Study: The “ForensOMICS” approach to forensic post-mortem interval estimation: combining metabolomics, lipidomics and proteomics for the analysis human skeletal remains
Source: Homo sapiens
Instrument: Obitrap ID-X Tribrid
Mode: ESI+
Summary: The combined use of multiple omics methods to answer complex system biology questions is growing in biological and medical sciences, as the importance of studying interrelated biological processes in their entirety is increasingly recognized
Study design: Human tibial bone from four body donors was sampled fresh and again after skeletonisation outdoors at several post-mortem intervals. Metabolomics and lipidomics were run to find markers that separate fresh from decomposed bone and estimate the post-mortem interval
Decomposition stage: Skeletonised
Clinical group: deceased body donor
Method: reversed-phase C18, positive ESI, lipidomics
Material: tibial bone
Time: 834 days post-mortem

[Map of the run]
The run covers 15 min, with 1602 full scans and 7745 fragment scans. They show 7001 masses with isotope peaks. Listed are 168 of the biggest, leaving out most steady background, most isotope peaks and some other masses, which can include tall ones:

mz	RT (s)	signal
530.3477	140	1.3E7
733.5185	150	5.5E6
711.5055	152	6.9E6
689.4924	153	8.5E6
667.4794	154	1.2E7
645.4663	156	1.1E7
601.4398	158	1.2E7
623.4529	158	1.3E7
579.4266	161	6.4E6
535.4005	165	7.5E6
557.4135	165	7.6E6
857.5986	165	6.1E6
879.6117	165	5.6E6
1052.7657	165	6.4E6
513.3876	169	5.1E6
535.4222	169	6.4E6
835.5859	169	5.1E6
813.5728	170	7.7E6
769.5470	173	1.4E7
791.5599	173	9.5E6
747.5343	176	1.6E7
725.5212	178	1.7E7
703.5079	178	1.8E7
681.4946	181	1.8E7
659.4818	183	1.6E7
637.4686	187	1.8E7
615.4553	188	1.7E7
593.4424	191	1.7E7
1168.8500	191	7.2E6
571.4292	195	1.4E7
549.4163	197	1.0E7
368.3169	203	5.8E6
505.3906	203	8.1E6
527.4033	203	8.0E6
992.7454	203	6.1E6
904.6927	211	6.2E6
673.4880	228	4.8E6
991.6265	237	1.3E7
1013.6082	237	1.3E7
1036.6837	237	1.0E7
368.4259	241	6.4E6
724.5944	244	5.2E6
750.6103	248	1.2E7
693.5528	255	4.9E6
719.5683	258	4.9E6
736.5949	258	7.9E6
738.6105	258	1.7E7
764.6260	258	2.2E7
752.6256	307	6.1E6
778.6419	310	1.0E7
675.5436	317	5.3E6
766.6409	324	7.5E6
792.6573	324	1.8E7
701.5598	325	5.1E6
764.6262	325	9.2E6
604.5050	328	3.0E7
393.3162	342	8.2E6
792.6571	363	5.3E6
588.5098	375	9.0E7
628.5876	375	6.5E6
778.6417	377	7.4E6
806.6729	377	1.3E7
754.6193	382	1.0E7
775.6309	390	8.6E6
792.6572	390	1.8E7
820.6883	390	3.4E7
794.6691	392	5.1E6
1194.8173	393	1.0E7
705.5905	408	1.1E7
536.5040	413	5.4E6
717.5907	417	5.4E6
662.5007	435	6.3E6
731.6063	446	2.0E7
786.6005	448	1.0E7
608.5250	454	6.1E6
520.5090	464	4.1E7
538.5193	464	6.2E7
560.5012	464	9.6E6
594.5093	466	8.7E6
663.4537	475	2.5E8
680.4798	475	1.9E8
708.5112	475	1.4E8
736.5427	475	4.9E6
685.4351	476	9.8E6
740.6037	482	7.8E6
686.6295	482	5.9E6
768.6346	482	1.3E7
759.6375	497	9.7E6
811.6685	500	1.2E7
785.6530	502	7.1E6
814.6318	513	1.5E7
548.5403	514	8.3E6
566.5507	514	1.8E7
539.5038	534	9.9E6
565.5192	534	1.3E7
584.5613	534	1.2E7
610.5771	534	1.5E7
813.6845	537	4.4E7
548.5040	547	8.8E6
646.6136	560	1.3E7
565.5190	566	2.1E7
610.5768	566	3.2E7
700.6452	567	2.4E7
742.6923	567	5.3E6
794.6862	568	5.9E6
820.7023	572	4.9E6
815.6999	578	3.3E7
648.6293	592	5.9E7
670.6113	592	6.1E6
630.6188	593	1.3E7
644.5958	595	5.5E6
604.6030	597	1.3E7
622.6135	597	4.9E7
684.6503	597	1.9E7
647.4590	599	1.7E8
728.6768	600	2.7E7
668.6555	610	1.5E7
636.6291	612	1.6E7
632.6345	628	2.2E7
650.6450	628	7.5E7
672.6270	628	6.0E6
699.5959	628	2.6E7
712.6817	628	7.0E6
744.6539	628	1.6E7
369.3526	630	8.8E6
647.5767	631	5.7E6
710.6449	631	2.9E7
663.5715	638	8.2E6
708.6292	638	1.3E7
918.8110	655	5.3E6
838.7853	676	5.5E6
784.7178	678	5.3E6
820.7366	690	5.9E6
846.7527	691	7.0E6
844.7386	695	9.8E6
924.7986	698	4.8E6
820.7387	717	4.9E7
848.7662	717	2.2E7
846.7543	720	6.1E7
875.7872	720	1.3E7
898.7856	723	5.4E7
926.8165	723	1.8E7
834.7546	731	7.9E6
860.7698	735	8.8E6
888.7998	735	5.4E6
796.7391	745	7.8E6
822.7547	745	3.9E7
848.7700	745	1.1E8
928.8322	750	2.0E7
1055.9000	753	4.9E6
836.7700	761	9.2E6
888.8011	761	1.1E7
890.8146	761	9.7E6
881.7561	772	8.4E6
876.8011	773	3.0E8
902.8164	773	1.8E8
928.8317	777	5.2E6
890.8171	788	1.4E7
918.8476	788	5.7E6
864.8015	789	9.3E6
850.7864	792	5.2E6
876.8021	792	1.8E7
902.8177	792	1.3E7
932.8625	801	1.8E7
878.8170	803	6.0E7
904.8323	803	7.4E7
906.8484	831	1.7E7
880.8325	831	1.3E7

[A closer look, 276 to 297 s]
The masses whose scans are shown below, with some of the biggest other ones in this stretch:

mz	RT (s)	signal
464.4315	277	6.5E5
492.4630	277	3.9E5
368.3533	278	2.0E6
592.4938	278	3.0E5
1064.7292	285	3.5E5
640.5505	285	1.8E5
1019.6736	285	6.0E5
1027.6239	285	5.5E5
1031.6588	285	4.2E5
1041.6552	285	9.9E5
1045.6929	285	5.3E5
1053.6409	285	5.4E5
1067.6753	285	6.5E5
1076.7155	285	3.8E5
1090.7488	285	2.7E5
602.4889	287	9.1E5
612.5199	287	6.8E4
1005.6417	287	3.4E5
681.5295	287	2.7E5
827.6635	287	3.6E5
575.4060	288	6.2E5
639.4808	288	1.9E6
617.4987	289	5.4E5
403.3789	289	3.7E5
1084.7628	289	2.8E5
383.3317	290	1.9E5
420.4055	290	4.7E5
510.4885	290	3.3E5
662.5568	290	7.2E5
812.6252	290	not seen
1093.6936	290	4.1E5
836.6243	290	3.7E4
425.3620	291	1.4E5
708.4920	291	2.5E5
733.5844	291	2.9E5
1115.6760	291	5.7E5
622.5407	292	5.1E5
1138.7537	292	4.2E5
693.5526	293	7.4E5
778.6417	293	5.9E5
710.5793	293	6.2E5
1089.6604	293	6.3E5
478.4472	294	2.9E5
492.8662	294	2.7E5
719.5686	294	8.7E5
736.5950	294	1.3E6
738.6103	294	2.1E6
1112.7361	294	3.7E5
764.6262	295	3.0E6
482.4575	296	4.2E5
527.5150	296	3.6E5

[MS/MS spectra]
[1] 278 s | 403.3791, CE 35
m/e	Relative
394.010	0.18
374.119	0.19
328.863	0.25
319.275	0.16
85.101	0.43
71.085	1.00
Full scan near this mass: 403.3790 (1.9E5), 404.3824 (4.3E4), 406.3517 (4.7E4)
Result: The ion is C24H51O4+. A better scan would help confirm this.
Fragment ions:
85.101 C6H13+
71.085 C5H11+
Chance of each structure for C24H50O4 [M+H]+:
2-[2-(2-octadecoxyethoxy)ethoxy]ethanol, CCCCCCCCCCCCCCCCCCOCCOCCOCCO: 0.10
2,2-didecoxybutane-1,3-diol, CCCCCCCCCCOC(CO)(OCCCCCCCCCC)C(C)O: 0.06
1-(1-hydroxydodecylperoxy)dodecan-1-ol, CCCCCCCCCCCC(O)OOC(O)CCCCCCCCCCC: 0.04
something else: 0.80

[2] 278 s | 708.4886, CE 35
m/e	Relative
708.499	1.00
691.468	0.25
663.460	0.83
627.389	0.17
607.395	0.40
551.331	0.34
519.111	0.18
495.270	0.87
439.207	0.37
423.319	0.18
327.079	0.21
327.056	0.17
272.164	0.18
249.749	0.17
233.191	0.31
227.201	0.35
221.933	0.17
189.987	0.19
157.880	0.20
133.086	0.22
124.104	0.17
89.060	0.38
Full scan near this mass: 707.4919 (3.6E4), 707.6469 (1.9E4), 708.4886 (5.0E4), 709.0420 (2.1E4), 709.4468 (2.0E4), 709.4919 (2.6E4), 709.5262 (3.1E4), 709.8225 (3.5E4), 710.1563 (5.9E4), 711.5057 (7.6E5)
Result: Small ions: 89.060 C4H9O2+. Often a marker: 89.060 (polyethylene glycol unit); isomers are possible.

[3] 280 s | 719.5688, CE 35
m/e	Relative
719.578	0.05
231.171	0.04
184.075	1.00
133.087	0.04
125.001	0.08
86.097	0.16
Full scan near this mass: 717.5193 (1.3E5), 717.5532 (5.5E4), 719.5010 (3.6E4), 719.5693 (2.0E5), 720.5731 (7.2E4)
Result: Likely formula C39H79N2O7P ([M+H]+, ion C39H80N2O7P+).
Fragment ions:
86.097 C5H12N+

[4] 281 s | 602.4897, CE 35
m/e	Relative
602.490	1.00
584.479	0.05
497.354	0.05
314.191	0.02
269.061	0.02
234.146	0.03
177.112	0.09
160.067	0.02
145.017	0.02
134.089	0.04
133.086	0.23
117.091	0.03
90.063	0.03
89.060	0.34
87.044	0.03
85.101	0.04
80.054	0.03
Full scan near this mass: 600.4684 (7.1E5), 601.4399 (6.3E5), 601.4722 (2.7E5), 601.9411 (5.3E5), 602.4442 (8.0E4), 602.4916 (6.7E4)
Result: Likely formula C36H63N3O4 ([M+H]+, ion C36H64N3O4+). A better scan would help confirm this. The spectrum may be mixed.
Fragment ions:
602.490 C36H64N3O4+ precursor
584.479 C36H62N3O3+ (loss of H2O)
314.191 C23H24N+
117.091 C6H13O2+
87.044 C4H7O2+
85.101 C6H13+

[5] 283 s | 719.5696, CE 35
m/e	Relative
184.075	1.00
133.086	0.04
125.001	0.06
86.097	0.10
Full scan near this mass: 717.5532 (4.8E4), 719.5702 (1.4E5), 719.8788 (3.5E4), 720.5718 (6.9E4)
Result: Likely formula C39H79N2O7P ([M+H]+, ion C39H80N2O7P+).
Fragment ions:
86.097 C5H12N+

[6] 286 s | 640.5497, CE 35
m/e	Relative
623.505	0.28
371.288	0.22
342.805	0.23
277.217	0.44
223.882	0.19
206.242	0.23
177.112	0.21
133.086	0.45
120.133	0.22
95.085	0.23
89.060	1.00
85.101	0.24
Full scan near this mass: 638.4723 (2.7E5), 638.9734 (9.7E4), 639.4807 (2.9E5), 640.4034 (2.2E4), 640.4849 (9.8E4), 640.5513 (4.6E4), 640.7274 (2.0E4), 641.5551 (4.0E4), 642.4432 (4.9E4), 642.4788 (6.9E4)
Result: Small ions: 95.085 C7H11+, 89.060 C4H9O2+, 85.101 C6H13+. Often a marker: 89.060 (polyethylene glycol unit); isomers are possible. The spectrum may be mixed.

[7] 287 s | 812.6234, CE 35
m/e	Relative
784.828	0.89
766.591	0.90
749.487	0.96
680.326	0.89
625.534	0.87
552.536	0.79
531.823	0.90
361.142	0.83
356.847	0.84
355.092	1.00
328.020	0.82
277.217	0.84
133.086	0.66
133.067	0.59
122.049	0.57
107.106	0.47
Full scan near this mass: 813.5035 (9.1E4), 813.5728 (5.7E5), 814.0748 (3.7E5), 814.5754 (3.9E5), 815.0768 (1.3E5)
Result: Best ion formula, uncertain: C46H86NO10+. A better scan would help confirm this.

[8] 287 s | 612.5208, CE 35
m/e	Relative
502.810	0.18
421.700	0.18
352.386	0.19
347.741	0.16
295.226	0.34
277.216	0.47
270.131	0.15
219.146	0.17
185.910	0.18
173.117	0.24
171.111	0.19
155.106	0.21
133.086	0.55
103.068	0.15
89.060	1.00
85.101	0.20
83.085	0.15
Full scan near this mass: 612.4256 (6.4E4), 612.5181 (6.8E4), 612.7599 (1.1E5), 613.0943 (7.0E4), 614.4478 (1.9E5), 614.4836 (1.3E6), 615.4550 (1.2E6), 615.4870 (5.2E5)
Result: Likely formula C36H66O6 ([M+NH4]+, ion C36H70NO6+). A better scan would help confirm this. The spectrum may be mixed.
Fragment ions:
295.226 C18H31O3+
277.216 C18H29O2+
173.117 C9H17O3+
155.106 C9H15O2+
85.101 C6H13+
83.085 C6H11+

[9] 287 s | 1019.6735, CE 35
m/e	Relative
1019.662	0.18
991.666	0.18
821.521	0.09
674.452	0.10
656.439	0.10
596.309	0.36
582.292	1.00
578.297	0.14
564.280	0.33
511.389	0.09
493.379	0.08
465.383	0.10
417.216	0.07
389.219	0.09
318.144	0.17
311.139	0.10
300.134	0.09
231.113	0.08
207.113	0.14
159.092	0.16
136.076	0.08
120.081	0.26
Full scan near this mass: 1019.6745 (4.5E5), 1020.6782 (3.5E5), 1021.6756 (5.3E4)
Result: Small ions: 159.092 C10H11N2+, 136.076 C8H10NO+, 120.081 C8H10N+. Often a marker: 159.092 (tryptophan immonium), 120.081 (phenylalanine immonium); isomers are possible.

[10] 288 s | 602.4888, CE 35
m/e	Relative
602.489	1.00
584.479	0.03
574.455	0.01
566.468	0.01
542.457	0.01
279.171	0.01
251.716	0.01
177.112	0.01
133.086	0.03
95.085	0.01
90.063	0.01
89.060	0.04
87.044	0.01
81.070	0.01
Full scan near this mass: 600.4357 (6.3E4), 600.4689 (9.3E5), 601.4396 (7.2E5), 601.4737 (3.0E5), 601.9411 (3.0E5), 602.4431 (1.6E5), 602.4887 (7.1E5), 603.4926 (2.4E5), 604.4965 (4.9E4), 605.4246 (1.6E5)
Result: Likely formula C36H63N3O4 ([M+H]+, ion C36H64N3O4+).
Fragment ions:
602.489 C36H64N3O4+ precursor
584.479 C36H62N3O3+ (loss of H2O)
574.455 C34H60N3O4+ (loss of C2H4)
566.468 C36H60N3O2+ (loss of 2 H2O)
542.457 C35H60NO3+ (loss of CH4N2O)
279.171 C15H23N2O3+
95.085 C7H11+
87.044 C4H7O2+
81.070 C6H9+

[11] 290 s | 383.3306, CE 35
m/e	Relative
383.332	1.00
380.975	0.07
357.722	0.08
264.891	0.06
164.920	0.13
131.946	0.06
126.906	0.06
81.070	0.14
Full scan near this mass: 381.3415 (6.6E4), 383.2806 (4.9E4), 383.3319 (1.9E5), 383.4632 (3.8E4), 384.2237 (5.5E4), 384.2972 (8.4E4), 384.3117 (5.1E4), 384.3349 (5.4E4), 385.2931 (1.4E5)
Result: The ion is C27H43O+. A better scan would help confirm this.

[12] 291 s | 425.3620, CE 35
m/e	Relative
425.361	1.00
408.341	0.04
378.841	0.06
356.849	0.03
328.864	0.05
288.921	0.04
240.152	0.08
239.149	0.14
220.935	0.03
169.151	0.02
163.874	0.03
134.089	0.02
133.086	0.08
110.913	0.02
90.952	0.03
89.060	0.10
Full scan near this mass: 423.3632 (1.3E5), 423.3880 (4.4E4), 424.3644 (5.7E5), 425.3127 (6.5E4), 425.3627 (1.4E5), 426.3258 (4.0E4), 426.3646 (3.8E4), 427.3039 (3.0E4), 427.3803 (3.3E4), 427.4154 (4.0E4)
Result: Best ion formula, uncertain: C24H50NaO4+. Another ion of the same compound would help confirm this.

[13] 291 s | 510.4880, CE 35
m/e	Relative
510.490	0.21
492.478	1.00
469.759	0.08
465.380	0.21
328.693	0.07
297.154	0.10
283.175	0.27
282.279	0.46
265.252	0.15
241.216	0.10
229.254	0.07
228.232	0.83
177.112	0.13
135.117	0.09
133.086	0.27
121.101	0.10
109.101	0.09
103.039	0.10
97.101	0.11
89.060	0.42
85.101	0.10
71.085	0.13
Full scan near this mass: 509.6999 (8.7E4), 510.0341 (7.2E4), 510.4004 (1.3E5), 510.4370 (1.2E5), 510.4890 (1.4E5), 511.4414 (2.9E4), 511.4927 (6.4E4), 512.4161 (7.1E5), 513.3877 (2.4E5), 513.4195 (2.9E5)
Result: Best ion formula, uncertain: C32H64NO3+. The spectrum may be mixed.
Fragment ions:
510.490 C32H64NO3+ precursor
492.478 C32H62NO2+ (loss of H2O)
282.279 C18H36NO+
265.252 C18H33O+
241.216 C15H29O2+
228.232 C14H30NO+
135.117 C10H15+
121.101 C9H13+
109.101 C8H13+
103.039 C4H7O3+
97.101 C7H13+
85.101 C6H13+
71.085 C5H11+
Chance of each structure for C32H63NO3 [M+H]+:
N-myristoyl-3-ketodihydrosphingosine, CCCCCCCCCCCCCCCC(=O)C(CO)NC(=O)CCCCCCCCCCCCC: 0.18
something else: 0.82

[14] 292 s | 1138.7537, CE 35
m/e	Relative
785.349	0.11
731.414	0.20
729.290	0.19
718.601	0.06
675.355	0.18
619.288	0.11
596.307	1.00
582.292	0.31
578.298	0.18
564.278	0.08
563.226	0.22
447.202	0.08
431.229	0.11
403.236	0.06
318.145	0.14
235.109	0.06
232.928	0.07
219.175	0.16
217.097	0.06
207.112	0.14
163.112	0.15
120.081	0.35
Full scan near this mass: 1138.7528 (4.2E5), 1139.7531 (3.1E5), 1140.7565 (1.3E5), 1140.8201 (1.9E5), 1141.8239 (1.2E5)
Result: Small ions: 163.112 C11H15O+, 120.081 C8H10N+. Often a marker: 120.081 (phenylalanine immonium); isomers are possible.

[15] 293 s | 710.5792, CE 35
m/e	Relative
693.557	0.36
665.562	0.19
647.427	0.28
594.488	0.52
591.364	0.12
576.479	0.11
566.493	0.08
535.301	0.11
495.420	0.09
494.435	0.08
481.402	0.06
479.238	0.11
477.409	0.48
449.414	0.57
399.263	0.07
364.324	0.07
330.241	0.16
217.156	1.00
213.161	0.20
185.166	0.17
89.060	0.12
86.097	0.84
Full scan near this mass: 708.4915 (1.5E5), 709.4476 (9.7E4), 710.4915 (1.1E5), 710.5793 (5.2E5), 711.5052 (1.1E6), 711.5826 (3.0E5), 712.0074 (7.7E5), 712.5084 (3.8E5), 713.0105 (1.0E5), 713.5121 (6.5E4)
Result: Best ion formula, uncertain: C38H80NO10+. Another ion of the same compound would help confirm this.

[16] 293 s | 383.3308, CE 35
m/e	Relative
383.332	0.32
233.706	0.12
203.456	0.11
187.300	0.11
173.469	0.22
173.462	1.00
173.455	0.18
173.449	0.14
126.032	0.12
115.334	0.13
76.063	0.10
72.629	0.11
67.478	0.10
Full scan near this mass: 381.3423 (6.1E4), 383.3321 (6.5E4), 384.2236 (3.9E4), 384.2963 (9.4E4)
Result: The ion is C27H43O+. A better scan would help confirm this. Some main peaks are unassigned, so the spectrum may be mixed.

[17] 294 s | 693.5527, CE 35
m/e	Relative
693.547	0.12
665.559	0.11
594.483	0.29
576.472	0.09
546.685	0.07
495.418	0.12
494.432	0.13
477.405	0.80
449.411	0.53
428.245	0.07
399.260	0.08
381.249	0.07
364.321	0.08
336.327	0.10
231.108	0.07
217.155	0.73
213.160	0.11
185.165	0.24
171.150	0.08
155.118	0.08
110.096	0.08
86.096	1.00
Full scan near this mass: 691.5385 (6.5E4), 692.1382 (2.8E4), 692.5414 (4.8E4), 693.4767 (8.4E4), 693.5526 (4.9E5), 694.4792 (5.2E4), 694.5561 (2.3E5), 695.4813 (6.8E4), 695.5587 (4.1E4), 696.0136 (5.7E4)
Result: Precursor loses CO to 665.559. Small ions: 155.118 C8H15N2O+, 110.096 C7H12N+, 86.096 C5H12N+. Often a marker: 86.096 (leucine or isoleucine immonium); isomers are possible. Candidate ion formulas, none certain: C37H78N2O7P+, score 0.21.

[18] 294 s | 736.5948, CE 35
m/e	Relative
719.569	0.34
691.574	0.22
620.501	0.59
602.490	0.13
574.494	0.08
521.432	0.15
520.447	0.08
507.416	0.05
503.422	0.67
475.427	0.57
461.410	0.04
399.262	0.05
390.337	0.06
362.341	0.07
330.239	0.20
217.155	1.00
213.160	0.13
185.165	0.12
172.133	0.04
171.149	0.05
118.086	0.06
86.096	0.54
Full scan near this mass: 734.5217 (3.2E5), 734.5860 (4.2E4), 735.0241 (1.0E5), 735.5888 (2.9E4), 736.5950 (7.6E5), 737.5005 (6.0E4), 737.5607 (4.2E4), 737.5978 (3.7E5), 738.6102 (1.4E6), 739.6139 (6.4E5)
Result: This mass peaks at the same time as that of scan 3, and together they fit one molecule, C39H79N2O7P, as [M+H]+ there and [M+NH4]+ here. Without that clue: Precursor loses NH3 to 719.569, CH3NO to 691.574. Small ions: 171.149 C9H19N2O+, 118.086 C5H12NO2+, 86.096 C5H12N+. Often a marker: 86.096 (leucine or isoleucine immonium); isomers are possible. Candidate ion formulas, none certain: C41H78N5O6+, score 0.08.

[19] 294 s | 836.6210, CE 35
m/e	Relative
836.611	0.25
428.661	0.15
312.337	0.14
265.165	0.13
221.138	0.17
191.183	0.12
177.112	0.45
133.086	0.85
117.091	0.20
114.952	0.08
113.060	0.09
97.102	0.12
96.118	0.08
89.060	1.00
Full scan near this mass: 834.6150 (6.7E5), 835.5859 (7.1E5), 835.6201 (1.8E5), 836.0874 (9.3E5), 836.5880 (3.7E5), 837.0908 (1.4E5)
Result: Small ions: 117.091 C6H13O2+, 113.060 C6H9O2+, 97.102 C7H13+, 89.060 C4H9O2+. Often a marker: 89.060 (polyethylene glycol unit); isomers are possible.

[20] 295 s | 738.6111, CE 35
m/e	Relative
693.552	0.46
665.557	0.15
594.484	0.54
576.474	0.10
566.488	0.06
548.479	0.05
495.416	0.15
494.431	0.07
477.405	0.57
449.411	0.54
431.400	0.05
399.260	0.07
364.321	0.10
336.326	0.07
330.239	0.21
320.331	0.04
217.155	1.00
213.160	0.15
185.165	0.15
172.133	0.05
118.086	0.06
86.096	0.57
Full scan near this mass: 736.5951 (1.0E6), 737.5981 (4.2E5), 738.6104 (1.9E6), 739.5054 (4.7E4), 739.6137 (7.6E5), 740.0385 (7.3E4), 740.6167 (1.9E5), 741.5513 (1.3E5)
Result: Precursor loses C2H7N to 693.552. Small ions: 118.086 C5H12NO2+, 86.096 C5H12N+. Often a marker: 86.096 (leucine or isoleucine immonium); isomers are possible.

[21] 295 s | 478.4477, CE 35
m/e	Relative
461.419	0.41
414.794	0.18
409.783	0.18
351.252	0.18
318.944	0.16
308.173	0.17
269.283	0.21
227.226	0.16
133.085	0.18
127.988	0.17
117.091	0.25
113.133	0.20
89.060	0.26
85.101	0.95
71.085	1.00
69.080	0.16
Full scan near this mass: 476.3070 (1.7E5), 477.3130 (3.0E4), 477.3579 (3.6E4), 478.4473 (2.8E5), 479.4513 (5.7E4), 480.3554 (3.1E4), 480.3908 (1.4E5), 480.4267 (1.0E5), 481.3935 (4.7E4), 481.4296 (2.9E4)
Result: Small ions: 117.091 C6H13O2+, 113.133 C8H17+, 89.060 C4H9O2+, 85.101 C6H13+, 71.085 C5H11+. Often a marker: 89.060 (polyethylene glycol unit); isomers are possible.

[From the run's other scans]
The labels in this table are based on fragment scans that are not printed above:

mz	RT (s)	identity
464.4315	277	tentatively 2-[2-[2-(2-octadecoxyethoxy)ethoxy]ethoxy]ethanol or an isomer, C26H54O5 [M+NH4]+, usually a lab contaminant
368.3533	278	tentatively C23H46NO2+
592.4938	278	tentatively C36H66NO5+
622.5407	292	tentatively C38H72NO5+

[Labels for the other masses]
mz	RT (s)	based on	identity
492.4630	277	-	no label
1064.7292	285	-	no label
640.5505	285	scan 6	no label
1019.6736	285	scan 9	no label
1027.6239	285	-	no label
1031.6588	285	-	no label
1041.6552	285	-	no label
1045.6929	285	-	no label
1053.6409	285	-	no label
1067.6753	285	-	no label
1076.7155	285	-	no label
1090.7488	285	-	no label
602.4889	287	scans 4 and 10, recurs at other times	probably C36H63N3O4 [M+H]+ (the spectrum may be mixed) (perhaps background, or a peak's tail)
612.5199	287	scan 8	probably C36H66O6 [M+NH4]+ (the spectrum may be mixed)
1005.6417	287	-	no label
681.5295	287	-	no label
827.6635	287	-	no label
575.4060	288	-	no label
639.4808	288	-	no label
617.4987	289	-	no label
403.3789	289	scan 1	probably C24H51O4+
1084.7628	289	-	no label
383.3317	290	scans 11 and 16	probably C27H43O+
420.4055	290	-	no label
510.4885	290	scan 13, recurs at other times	tentatively C32H64NO3+ (the spectrum may be mixed) (perhaps background, or a peak's tail)
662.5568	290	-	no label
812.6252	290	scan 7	tentatively C46H86NO10+ (not in the survey scan, so doubtful)
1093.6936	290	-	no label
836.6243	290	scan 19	no label
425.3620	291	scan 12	tentatively C24H50NaO4+
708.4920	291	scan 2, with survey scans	probably an isotope peak of 707.4913
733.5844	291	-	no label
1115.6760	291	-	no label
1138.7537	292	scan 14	no label
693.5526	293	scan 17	no label
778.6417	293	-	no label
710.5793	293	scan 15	tentatively C38H80NO10+
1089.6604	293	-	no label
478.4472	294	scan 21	no label
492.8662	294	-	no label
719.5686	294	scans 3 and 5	probably C39H79N2O7P [M+H]+
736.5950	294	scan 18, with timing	probably [M+NH4]+ of the molecule that gives 719.5686 (C39H79N2O7P)
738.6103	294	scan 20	no label
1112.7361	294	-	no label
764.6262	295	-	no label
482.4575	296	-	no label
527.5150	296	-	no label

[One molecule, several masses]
- At 294 s, 2 masses probably come from one molecule, C39H79N2O7P: 719.5686 [M+H]+ and 736.5950 [M+NH4]+.